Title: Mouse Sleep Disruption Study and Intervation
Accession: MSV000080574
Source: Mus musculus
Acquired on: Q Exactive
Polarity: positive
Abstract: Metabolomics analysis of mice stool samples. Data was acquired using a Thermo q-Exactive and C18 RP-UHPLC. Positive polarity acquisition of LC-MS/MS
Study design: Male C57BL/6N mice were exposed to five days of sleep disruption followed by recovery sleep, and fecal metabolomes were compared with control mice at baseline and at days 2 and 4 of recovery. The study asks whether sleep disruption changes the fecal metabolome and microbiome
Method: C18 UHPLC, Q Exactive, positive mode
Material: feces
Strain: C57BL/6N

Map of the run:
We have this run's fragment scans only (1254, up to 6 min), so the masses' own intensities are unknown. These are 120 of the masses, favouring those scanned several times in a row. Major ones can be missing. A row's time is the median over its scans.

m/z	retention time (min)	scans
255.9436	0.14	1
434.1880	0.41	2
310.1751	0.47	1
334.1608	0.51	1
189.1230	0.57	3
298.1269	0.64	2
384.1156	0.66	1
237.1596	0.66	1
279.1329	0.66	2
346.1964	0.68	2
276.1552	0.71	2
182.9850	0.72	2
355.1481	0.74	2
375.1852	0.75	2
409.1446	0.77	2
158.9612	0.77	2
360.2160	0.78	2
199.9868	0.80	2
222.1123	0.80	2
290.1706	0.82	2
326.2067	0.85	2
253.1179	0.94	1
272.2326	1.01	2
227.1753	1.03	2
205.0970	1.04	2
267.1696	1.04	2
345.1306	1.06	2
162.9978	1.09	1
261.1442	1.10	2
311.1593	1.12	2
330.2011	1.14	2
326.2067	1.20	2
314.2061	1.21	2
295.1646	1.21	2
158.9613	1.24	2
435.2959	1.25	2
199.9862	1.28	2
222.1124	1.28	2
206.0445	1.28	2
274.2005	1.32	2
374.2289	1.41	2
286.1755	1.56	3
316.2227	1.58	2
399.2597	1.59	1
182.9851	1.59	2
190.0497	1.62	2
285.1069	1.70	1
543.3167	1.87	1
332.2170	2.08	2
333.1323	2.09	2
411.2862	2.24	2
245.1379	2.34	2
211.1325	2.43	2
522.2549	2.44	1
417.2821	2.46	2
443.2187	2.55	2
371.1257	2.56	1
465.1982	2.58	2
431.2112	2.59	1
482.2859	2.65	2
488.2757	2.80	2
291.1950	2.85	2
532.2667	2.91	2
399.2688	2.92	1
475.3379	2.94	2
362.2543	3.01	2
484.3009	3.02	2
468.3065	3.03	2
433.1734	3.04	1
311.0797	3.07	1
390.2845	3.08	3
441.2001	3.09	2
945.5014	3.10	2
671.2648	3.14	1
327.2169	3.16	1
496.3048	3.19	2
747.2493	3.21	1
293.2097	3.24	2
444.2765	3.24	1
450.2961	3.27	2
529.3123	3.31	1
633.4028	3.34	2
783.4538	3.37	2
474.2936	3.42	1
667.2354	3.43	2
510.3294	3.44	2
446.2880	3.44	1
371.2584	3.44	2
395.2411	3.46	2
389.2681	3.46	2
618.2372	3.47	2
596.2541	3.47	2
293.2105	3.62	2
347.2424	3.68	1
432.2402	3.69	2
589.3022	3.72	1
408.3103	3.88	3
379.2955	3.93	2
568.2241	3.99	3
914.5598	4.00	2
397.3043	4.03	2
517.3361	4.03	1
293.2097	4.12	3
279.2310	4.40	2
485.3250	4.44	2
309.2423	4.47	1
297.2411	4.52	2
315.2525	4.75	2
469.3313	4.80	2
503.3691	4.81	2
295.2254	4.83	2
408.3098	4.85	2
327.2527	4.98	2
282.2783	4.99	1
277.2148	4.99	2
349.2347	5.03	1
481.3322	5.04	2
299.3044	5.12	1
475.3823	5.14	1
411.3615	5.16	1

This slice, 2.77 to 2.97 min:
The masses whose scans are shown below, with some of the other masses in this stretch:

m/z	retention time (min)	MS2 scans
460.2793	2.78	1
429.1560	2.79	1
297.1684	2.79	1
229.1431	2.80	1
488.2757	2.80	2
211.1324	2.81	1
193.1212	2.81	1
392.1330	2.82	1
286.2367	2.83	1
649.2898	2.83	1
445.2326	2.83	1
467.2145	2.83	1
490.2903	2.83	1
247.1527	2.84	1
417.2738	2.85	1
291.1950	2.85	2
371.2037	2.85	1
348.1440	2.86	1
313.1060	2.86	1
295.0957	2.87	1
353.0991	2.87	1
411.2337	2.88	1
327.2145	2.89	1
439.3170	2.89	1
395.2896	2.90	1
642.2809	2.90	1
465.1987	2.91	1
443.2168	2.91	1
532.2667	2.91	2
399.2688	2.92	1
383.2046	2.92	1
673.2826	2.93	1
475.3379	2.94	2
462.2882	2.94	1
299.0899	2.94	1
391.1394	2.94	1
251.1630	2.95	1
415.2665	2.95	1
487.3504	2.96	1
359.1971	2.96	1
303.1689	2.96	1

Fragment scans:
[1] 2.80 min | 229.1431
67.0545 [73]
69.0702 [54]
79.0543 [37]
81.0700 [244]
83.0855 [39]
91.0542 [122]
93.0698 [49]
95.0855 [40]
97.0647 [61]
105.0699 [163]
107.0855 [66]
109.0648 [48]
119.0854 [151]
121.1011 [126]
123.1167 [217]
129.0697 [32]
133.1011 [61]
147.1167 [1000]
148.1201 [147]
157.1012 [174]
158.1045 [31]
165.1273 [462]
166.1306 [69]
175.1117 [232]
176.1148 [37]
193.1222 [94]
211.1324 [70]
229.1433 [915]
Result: Tentative: FA 12:2;O2 (C12H20O4, [M+H]+).
Peak formulas, by exact mass: m/z 67.0545 C5H7+; m/z 69.0702 C5H9+; m/z 79.0543 C6H7+; m/z 81.0700 C6H9+; m/z 83.0855 C6H11+; m/z 91.0542 C7H7+; m/z 93.0698 C7H9+; m/z 95.0855 C7H11+; m/z 97.0647 C6H9O+; m/z 105.0699 C8H9+; m/z 107.0855 C8H11+; m/z 109.0648 C7H9O+; m/z 119.0854 C9H11+; m/z 121.1011 C9H13+; m/z 123.1167 C9H15+; m/z 129.0697 C10H9+; m/z 133.1011 C10H13+; m/z 147.1167 C11H15+; m/z 157.1012 C12H13+; m/z 165.1273 C11H17O+ (CH2O2 + H2O lost); m/z 175.1117 C12H15O+ (3 H2O lost); m/z 193.1222 C12H17O2+ (2 H2O lost); m/z 229.1433 C12H21O4+ (precursor)

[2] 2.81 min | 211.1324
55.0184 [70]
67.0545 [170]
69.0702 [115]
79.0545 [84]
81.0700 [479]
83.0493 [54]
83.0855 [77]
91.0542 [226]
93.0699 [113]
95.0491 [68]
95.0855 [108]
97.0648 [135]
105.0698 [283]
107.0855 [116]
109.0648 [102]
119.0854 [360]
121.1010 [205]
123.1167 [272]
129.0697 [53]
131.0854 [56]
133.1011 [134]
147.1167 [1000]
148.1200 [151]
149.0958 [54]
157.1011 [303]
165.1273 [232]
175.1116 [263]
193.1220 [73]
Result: Comes out with scan 1, and together they fit one molecule, C12H20O4, as [M+H]+ there and [M+H-H2O]+ here. The ion is then C12H19O3+.
Peak formulas, by exact mass: m/z 55.0184 C3H3O+; m/z 67.0545 C5H7+; m/z 69.0702 C5H9+; m/z 79.0545 C6H7+; m/z 81.0700 C6H9+; m/z 83.0493 C5H7O+; m/z 83.0855 C6H11+; m/z 91.0542 C7H7+; m/z 93.0699 C7H9+; m/z 95.0491 C6H7O+; m/z 95.0855 C7H11+; m/z 97.0648 C6H9O+; m/z 105.0698 C8H9+; m/z 107.0855 C8H11+; m/z 109.0648 C7H9O+; m/z 119.0854 C9H11+ (C3H8O3 lost); m/z 121.1010 C9H13+ (C3H6O3 lost); m/z 123.1167 C9H15+ (C3H4O3 lost); m/z 129.0697 C10H9+; m/z 131.0854 C10H11+; m/z 133.1011 C10H13+ (C2H6O3 lost); m/z 147.1167 C11H15+ (CH2O2 + H2O lost); m/z 149.0958 C10H13O+ (C2H6O2 lost); m/z 157.1011 C12H13+ (3 H2O lost); m/z 165.1273 C11H17O+ (CH2O2 lost); m/z 175.1116 C12H15O+ (2 H2O lost); m/z 193.1220 C12H17O2+ (H2O lost)

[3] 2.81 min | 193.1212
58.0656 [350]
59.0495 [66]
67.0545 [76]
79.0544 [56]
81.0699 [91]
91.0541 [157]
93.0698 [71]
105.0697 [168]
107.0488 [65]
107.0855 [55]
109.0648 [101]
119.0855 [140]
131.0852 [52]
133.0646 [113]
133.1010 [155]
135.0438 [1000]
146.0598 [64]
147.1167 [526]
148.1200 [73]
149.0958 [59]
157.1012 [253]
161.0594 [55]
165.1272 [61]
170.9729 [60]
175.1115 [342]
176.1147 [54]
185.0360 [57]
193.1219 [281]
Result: Appears at about the same time as scan 1, and the two masses fit one molecule, C12H20O4, as [M+H]+ there and [M+H-2H2O]+ here. The ion is then C12H17O2+.
Peak formulas, by exact mass: m/z 59.0495 C3H7O+; m/z 67.0545 C5H7+; m/z 79.0544 C6H7+; m/z 81.0699 C6H9+; m/z 91.0541 C7H7+; m/z 93.0698 C7H9+; m/z 105.0697 C8H9+ (C4H8O2 lost); m/z 107.0488 C7H7O+ (C5H10O lost); m/z 107.0855 C8H11+ (C4H6O2 lost); m/z 109.0648 C7H9O+ (C5H8O lost); m/z 119.0855 C9H11+ (C3H6O2 lost); m/z 131.0852 C10H11+ (C2H6O2 lost); m/z 133.0646 C9H9O+ (C3H8O lost); m/z 133.1010 C10H13+ (C2H4O2 lost); m/z 135.0438 C8H7O2+ (C4H10 lost); m/z 147.1167 C11H15+ (CH2O2 lost); m/z 149.0958 C10H13O+ (C2H4O lost); m/z 157.1012 C12H13+ (2 H2O lost); m/z 165.1272 C11H17O+ (CO lost); m/z 175.1115 C12H15O+ (H2O lost); m/z 193.1219 C12H17O2+ (precursor)

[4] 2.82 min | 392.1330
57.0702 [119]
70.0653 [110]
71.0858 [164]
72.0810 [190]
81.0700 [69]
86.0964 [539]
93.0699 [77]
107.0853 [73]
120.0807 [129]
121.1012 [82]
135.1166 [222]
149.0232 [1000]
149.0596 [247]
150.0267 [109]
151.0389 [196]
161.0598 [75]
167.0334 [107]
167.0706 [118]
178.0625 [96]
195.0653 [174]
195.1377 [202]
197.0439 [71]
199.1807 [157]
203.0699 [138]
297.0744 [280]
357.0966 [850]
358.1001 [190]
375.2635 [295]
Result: Ion formula C19H22NO8+; adduct and structure open. (p = 0.99).
Peak formulas, by exact mass: m/z 57.0702 C4H9+; m/z 71.0858 C5H11+; m/z 81.0700 C6H9+; m/z 93.0699 C7H9+; m/z 107.0853 C8H11+; m/z 121.1012 C9H13+; m/z 135.1166 C10H15+; m/z 149.0232 C8H5O3+; m/z 149.0596 C9H9O2+; m/z 151.0389 C8H7O3+; m/z 161.0598 C10H9O2+; m/z 167.0334 C8H7O4+; m/z 167.0706 C9H11O3+; m/z 195.0653 C10H11O4+; m/z 197.0439 C9H9O5+; m/z 203.0699 C12H11O3+; m/z 297.0744 C17H13O5+; m/z 357.0966 C19H17O7+ (H2O + NH3 lost)

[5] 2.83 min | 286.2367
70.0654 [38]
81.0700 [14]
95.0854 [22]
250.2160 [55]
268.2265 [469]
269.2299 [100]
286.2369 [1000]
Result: Likely formula C16H31NO3 ([M+H]+, ion C16H32NO3+). (p = 0.97).
Peak formulas, by exact mass: m/z 70.0654 C4H8N+; m/z 95.0854 C7H11+; m/z 250.2160 C16H28NO+ (2 H2O lost); m/z 268.2265 C16H30NO2+ (H2O lost); m/z 286.2369 C16H32NO3+ (precursor)
Possible structures for C16H31NO3 [M+H]+ (probability): CC1NC(CCCCCCCCCC(=O)O)CCC1O (in silico), p=0.14; none of these, p=0.86

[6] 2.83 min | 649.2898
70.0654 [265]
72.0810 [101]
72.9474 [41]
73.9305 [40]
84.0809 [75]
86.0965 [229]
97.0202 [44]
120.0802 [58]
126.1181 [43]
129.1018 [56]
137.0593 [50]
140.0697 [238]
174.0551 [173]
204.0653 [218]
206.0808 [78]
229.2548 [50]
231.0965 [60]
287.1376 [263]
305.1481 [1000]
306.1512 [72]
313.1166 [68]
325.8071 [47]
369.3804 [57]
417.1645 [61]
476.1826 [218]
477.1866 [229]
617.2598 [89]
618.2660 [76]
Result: Best ion formula, uncertain: C34H41N4O9+. (p = 0.61).
Peak formulas, by exact mass: m/z 70.0654 C4H8N+; m/z 72.0810 C4H10N+; m/z 84.0809 C5H10N+; m/z 86.0965 C5H12N+; m/z 120.0802 C8H10N+; m/z 129.1018 C6H13N2O+; m/z 137.0593 C8H9O2+; m/z 140.0697 C7H10NO2+; m/z 174.0551 C10H8NO2+; m/z 204.0653 C11H10NO3+; m/z 206.0808 C11H12NO3+; m/z 231.0965 C9H15N2O5+; m/z 287.1376 C16H19N2O3+; m/z 305.1481 C16H21N2O4+; m/z 313.1166 C17H17N2O4+; m/z 417.1645 C21H25N2O7+; m/z 477.1866 C23H29N2O9+; m/z 617.2598 C33H37N4O8+ (CH4O lost)

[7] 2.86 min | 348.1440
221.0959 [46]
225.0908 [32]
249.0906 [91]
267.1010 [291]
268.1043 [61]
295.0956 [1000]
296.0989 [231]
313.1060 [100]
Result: Likely formula C18H18O6 ([M+NH4]+, ion C18H22NO6+). (p = 0.98).
Peak formulas, by exact mass: m/z 221.0959 C16H13O+; m/z 249.0906 C17H13O2+; m/z 267.1010 C17H15O3+; m/z 295.0956 C18H15O4+ (2 H2O + NH3 lost); m/z 313.1060 C18H17O5+ (H2O + NH3 lost)

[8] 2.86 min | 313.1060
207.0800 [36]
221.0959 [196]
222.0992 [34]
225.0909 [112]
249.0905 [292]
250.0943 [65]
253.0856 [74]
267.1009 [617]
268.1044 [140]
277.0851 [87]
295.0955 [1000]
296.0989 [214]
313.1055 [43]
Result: Comes out with scan 7, and the two masses fit one molecule, C18H18O6, as [M+NH4]+ there and [M+H-H2O]+ here. So this ion is probably C18H17O5+.
Peak formulas, by exact mass: m/z 221.0959 C16H13O+ (C2H4O4 lost); m/z 225.0909 C15H13O2+ (C3H4O3 lost); m/z 249.0905 C17H13O2+ (CH2O2 + H2O lost); m/z 253.0856 C16H13O3+ (C2H4O2 lost); m/z 267.1009 C17H15O3+ (CH2O2 lost); m/z 277.0851 C18H13O3+ (2 H2O lost); m/z 295.0955 C18H15O4+ (H2O lost); m/z 313.1055 C18H17O5+ (precursor)

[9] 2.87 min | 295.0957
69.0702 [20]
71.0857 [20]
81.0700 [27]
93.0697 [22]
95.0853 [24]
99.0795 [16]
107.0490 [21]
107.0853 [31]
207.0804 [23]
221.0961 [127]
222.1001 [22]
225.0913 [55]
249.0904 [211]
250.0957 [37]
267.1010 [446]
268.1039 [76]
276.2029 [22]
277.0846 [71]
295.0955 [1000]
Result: Comes out with scan 7, and together they fit one molecule, C18H18O6, as [M+NH4]+ there and [M+H-2H2O]+ here. That would make the ion C18H15O4+.
Peak formulas, by exact mass: m/z 81.0700 C6H9+; m/z 93.0697 C7H9+; m/z 107.0490 C7H7O+; m/z 207.0804 C15H11O+ (C3H4O3 lost); m/z 221.0961 C16H13O+ (C2H2O3 lost); m/z 225.0913 C15H13O2+ (C3H2O2 lost); m/z 249.0904 C17H13O2+ (CH2O2 lost); m/z 267.1010 C17H15O3+ (CO lost); m/z 277.0846 C18H13O3+ (H2O lost); m/z 295.0955 C18H15O4+ (precursor)

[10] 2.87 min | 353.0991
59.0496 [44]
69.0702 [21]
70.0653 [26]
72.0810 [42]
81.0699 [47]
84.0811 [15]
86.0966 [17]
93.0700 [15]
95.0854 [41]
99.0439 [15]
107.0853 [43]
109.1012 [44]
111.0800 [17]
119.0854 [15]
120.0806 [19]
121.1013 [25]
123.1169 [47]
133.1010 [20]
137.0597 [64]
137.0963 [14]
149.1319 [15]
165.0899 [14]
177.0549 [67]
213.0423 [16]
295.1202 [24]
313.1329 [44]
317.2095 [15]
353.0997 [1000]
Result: Comes out with scan 7, and together they fit one molecule, C18H18O6, as [M+NH4]+ there and [M+Na]+ here. Going by this scan only: Possibly a dimer of the ion at 177.0549. By mass alone: 149.1319 C11H17+, 133.1010 C10H13+, 123.1169 C9H15+, 121.1013 C9H13+, 120.0806 C8H10N+, 119.0854 C9H11+, 109.1012 C8H13+, 107.0853 C8H11+, 95.0854 C7H11+, 93.0700 C7H9+, 86.0966 C5H12N+, 84.0811 C5H10N+, 81.0699 C6H9+, 72.0810 C4H10N+, 70.0653 C4H8N+, 69.0702 C5H9+, 59.0496 C3H7O+. Tentative formulas, best first: C15H17N2O8+, score 0.11; C16H21N2O3S2+, score 0.10.

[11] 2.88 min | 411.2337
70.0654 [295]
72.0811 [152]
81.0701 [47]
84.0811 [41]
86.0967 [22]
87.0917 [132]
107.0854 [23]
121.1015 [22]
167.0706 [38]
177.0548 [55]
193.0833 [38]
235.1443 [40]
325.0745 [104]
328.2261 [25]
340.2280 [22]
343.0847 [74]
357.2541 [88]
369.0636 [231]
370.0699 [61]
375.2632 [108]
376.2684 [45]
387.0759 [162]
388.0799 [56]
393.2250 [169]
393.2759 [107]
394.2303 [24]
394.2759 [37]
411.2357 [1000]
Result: Mass differences fit H2O to 393.2250. By mass alone: 121.1015 C9H13+, 107.0854 C8H11+, 87.0917 C4H11N2+, 86.0967 C5H12N+, 84.0811 C5H10N+, 81.0701 C6H9+, 72.0811 C4H10N+, 70.0654 C4H8N+.

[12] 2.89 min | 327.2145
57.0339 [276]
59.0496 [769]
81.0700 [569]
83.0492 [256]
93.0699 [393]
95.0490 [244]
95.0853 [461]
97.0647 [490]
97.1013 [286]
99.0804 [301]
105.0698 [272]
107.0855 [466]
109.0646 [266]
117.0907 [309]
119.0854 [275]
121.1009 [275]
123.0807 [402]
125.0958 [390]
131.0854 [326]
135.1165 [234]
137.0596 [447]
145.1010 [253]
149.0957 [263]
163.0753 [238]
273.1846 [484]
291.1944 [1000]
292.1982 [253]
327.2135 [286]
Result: Mass differences fit 2 H2O to 291.1944, 3 H2O to 273.1846. By mass alone: 145.1010 C11H13+, 135.1165 C10H15+, 131.0854 C10H11+, 123.0807 C8H11O+, 121.1009 C9H13+, 119.0854 C9H11+, 107.0855 C8H11+, 105.0698 C8H9+, 97.1013 C7H13+, 95.0853 C7H11+, 93.0699 C7H9+, 81.0700 C6H9+, 59.0496 C3H7O+, 57.0339 C3H5O+.

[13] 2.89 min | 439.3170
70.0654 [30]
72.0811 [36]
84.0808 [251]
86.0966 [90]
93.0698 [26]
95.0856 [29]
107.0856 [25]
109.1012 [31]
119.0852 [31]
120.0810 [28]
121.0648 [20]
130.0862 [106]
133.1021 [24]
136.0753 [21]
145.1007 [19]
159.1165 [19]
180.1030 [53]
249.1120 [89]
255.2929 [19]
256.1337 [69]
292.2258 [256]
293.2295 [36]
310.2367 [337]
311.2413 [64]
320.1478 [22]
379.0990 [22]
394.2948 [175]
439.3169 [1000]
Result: Best ion formula, uncertain: C24H43N2O5+. A better scan would help confirm this. (p = 0.65).
Peak formulas, by exact mass: m/z 70.0654 C4H8N+; m/z 72.0811 C4H10N+; m/z 84.0808 C5H10N+; m/z 86.0966 C5H12N+; m/z 93.0698 C7H9+; m/z 95.0856 C7H11+; m/z 107.0856 C8H11+; m/z 109.1012 C8H13+; m/z 119.0852 C9H11+; m/z 120.0810 C8H10N+; m/z 121.0648 C8H9O+; m/z 130.0862 C6H12NO2+; m/z 133.1021 C10H13+; m/z 136.0753 C8H10NO+; m/z 145.1007 C11H13+; m/z 159.1165 C12H15+; m/z 180.1030 C10H14NO2+; m/z 292.2258 C18H30NO2+; m/z 310.2367 C18H32NO3+; m/z 394.2948 C23H40NO4+ (CH3NO lost); m/z 439.3169 C24H43N2O5+ (precursor)

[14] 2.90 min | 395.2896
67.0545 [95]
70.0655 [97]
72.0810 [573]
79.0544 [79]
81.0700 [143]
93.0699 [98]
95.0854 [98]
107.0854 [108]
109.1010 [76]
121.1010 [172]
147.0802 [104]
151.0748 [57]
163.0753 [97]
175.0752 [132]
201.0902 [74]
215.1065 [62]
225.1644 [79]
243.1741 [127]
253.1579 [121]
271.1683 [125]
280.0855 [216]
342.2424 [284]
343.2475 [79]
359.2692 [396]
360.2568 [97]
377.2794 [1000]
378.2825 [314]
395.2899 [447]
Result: Likely formula C22H38N2O4 ([M+H]+, ion C22H39N2O4+). (p = 0.87).
Peak formulas, by exact mass: m/z 67.0545 C5H7+; m/z 70.0655 C4H8N+; m/z 72.0810 C4H10N+; m/z 79.0544 C6H7+; m/z 81.0700 C6H9+; m/z 93.0699 C7H9+; m/z 95.0854 C7H11+; m/z 107.0854 C8H11+; m/z 109.1010 C8H13+; m/z 121.1010 C9H13+; m/z 147.0802 C10H11O+; m/z 151.0748 C9H11O2+; m/z 163.0753 C10H11O2+; m/z 175.0752 C11H11O2+; m/z 201.0902 C13H13O2+; m/z 215.1065 C14H15O2+; m/z 342.2424 C22H32NO2+ (2 H2O + NH3 lost); m/z 359.2692 C22H35N2O2+ (2 H2O lost); m/z 377.2794 C22H37N2O3+ (H2O lost); m/z 395.2899 C22H39N2O4+ (precursor)

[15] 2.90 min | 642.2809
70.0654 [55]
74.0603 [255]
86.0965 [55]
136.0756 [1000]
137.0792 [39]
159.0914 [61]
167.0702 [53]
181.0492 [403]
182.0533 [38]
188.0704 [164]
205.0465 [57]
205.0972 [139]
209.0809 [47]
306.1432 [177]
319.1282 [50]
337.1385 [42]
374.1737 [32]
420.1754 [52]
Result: Likely formula C28H43N5O10S ([M+H]+, ion C28H44N5O10S+). A better scan would help confirm this. (p = 0.82).
Peak formulas, by exact mass: m/z 70.0654 C4H8N+; m/z 74.0603 C3H8NO+; m/z 86.0965 C5H12N+; m/z 136.0756 C8H10NO+; m/z 159.0914 C10H11N2+; m/z 167.0702 C9H11O3+; m/z 181.0492 C9H9O4+; m/z 188.0704 C11H10NO2+; m/z 205.0465 C6H9N2O6+; m/z 205.0972 C11H13N2O2+

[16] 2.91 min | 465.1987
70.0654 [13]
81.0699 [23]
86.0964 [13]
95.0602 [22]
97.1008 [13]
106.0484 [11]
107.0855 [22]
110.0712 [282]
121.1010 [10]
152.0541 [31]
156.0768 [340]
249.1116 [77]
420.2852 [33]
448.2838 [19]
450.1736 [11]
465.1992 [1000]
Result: Likely formula C24H30N2O6 ([M+Na]+, ion C24H30N2NaO6+). This ion alone may not settle the call. (p = 0.88).
Peak formulas, by exact mass: m/z 81.0699 C6H9+; m/z 95.0602 C5H7N2+; m/z 107.0855 C8H11+; m/z 152.0541 C4H10NO5+; m/z 249.1116 C14H17O4+; m/z 465.1992 C24H30N2NaO6+ (precursor)

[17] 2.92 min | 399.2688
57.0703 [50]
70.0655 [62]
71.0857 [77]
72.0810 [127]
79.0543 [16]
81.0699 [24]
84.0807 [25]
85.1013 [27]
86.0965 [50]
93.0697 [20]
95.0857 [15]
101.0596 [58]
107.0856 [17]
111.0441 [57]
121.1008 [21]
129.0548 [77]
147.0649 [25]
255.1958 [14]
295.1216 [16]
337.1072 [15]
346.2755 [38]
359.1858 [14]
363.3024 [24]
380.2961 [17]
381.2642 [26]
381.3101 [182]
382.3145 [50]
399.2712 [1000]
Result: By mass alone: 121.1008 C9H13+, 107.0856 C8H11+, 95.0857 C7H11+, 93.0697 C7H9+, 86.0965 C5H12N+, 85.1013 C6H13+, 84.0807 C5H10N+, 81.0699 C6H9+, 79.0543 C6H7+, 72.0810 C4H10N+, 71.0857 C5H11+, 70.0655 C4H8N+, 57.0703 C4H9+.

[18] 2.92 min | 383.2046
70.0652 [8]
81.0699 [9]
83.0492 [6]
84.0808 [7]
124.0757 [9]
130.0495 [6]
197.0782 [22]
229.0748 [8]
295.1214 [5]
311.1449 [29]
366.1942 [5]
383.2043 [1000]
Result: By mass alone: 130.0495 C5H8NO3+, 84.0808 C5H10N+, 81.0699 C6H9+, 70.0652 C4H8N+.

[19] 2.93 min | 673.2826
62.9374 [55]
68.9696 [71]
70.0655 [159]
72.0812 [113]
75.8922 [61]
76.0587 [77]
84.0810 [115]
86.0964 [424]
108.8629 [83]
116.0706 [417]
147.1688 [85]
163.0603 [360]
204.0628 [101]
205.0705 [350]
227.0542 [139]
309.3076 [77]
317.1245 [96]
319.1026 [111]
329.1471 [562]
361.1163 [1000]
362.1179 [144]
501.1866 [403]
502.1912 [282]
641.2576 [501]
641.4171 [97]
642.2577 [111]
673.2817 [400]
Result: Likely formula C34H42N4O9 ([M+Na]+, ion C34H42N4NaO9+). (p = 0.70).
Peak formulas, by exact mass: m/z 70.0655 C4H8N+; m/z 72.0812 C4H10N+; m/z 84.0810 C5H10N+; m/z 86.0964 C5H12N+; m/z 116.0706 C5H10NO2+; m/z 204.0628 C9H11NNaO3+; m/z 641.2576 C33H38N4NaO8+ (CH4O lost); m/z 673.2817 C34H42N4NaO9+ (precursor)

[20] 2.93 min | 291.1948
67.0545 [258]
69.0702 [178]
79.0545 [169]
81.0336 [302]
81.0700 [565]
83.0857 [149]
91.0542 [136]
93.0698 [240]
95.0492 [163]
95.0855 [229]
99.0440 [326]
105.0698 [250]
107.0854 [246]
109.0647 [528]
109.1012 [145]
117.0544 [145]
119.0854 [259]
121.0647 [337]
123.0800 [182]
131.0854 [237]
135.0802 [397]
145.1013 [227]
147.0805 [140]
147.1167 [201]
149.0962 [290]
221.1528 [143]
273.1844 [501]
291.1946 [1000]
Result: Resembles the [M+H-H2O]+ spectrum of FA 18:3;O2 (m/z 293.2111); the precursor differs by -H2. (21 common, 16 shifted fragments) That gives C18H27O3+. The formula is firmer than the structure.
Peak formulas, by exact mass: m/z 67.0545 C5H7+; m/z 69.0702 C5H9+; m/z 79.0545 C6H7+; m/z 81.0336 C5H5O+; m/z 81.0700 C6H9+; m/z 83.0857 C6H11+; m/z 91.0542 C7H7+; m/z 93.0698 C7H9+; m/z 95.0492 C6H7O+; m/z 95.0855 C7H11+; m/z 105.0698 C8H9+; m/z 107.0854 C8H11+; m/z 109.0647 C7H9O+; m/z 109.1012 C8H13+; m/z 119.0854 C9H11+; m/z 121.0647 C8H9O+; m/z 123.0800 C8H11O+; m/z 131.0854 C10H11+; m/z 135.0802 C9H11O+; m/z 145.1013 C11H13+; m/z 147.0805 C10H11O+; m/z 147.1167 C11H15+; m/z 149.0962 C10H13O+; m/z 273.1844 C18H25O2+ (H2O lost); m/z 291.1946 C18H27O3+ (precursor)

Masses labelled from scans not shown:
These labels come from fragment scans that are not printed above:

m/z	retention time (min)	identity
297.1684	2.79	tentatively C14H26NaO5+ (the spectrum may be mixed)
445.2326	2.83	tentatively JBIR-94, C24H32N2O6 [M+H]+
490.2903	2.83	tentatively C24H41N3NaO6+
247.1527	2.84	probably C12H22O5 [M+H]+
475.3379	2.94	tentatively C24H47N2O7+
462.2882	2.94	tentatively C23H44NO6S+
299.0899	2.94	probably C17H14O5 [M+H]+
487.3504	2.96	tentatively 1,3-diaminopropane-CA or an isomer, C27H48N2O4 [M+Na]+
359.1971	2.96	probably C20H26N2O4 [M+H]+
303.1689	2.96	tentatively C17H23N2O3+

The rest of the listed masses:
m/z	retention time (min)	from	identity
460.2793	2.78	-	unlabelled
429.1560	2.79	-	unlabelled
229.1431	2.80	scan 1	tentatively FA 12:2;O2 or an isomer, C12H20O4 [M+H]+
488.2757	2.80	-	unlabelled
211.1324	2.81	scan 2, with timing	probably [M+H-H2O]+ of the molecule that gives 229.1431 (tentatively FA 12:2;O2 or an isomer)
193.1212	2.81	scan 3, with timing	probably [M+H-2H2O]+ of the molecule that gives 229.1431 (tentatively FA 12:2;O2 or an isomer)
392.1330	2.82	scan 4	C19H22NO8+
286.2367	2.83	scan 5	probably C16H31NO3 [M+H]+
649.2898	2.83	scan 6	tentatively C34H41N4O9+
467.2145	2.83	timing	probably [M+Na]+ of the molecule that gives 445.2326 (tentatively JBIR-94)
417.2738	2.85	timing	probably [M+Na]+ of the molecule that gives 395.2896 (C22H38N2O4)
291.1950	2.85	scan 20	C18H27O3+
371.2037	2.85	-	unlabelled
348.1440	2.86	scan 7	probably C18H18O6 [M+NH4]+
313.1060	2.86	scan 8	probably C18H16O5 [M+H]+
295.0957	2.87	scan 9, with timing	probably [M+H-H2O]+ of the molecule that gives 313.1060 (C18H16O5)
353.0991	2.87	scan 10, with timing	probably [M+Na]+ of the molecule that gives 348.1440 (C18H18O6)
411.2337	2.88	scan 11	unlabelled
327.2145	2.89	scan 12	unlabelled
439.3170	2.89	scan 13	tentatively C24H43N2O5+
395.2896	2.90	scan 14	probably C22H38N2O4 [M+H]+
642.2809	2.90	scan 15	probably C28H43N5O10S [M+H]+
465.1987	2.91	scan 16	probably C24H30N2O6 [M+Na]+
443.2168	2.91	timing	probably [M+H]+ of the molecule that gives 465.1987 (C24H30N2O6)
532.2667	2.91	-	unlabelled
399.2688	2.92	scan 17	unlabelled
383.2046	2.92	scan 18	unlabelled
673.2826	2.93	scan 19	probably C34H42N4O9 [M+Na]+
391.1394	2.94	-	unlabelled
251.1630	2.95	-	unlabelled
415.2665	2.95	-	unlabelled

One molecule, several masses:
- At 2.80 min, 3 masses probably come from one molecule, tentatively FA 12:2;O2 or an isomer (C12H20O4): 229.1431 [M+H]+, 211.1324 [M+H-H2O]+ and 193.1212 [M+H-2H2O]+.
- At 2.83 min, 2 masses probably come from one molecule, tentatively JBIR-94 (C24H32N2O6): 445.2326 [M+H]+ and 467.2145 [M+Na]+.
- At 2.86 min, 2 masses probably come from one molecule, C18H18O6: 348.1440 [M+NH4]+ and 353.0991 [M+Na]+.
- At 2.86 min, 2 masses probably come from one molecule, C18H16O5: 313.1060 [M+H]+ and 295.0957 [M+H-H2O]+.
- At 2.90 min, 2 masses probably come from one molecule, C22H38N2O4: 395.2896 [M+H]+ and 417.2738 [M+Na]+.
- At 2.91 min, 2 masses probably come from one molecule, C24H30N2O6: 465.1987 [M+Na]+ and 443.2168 [M+H]+.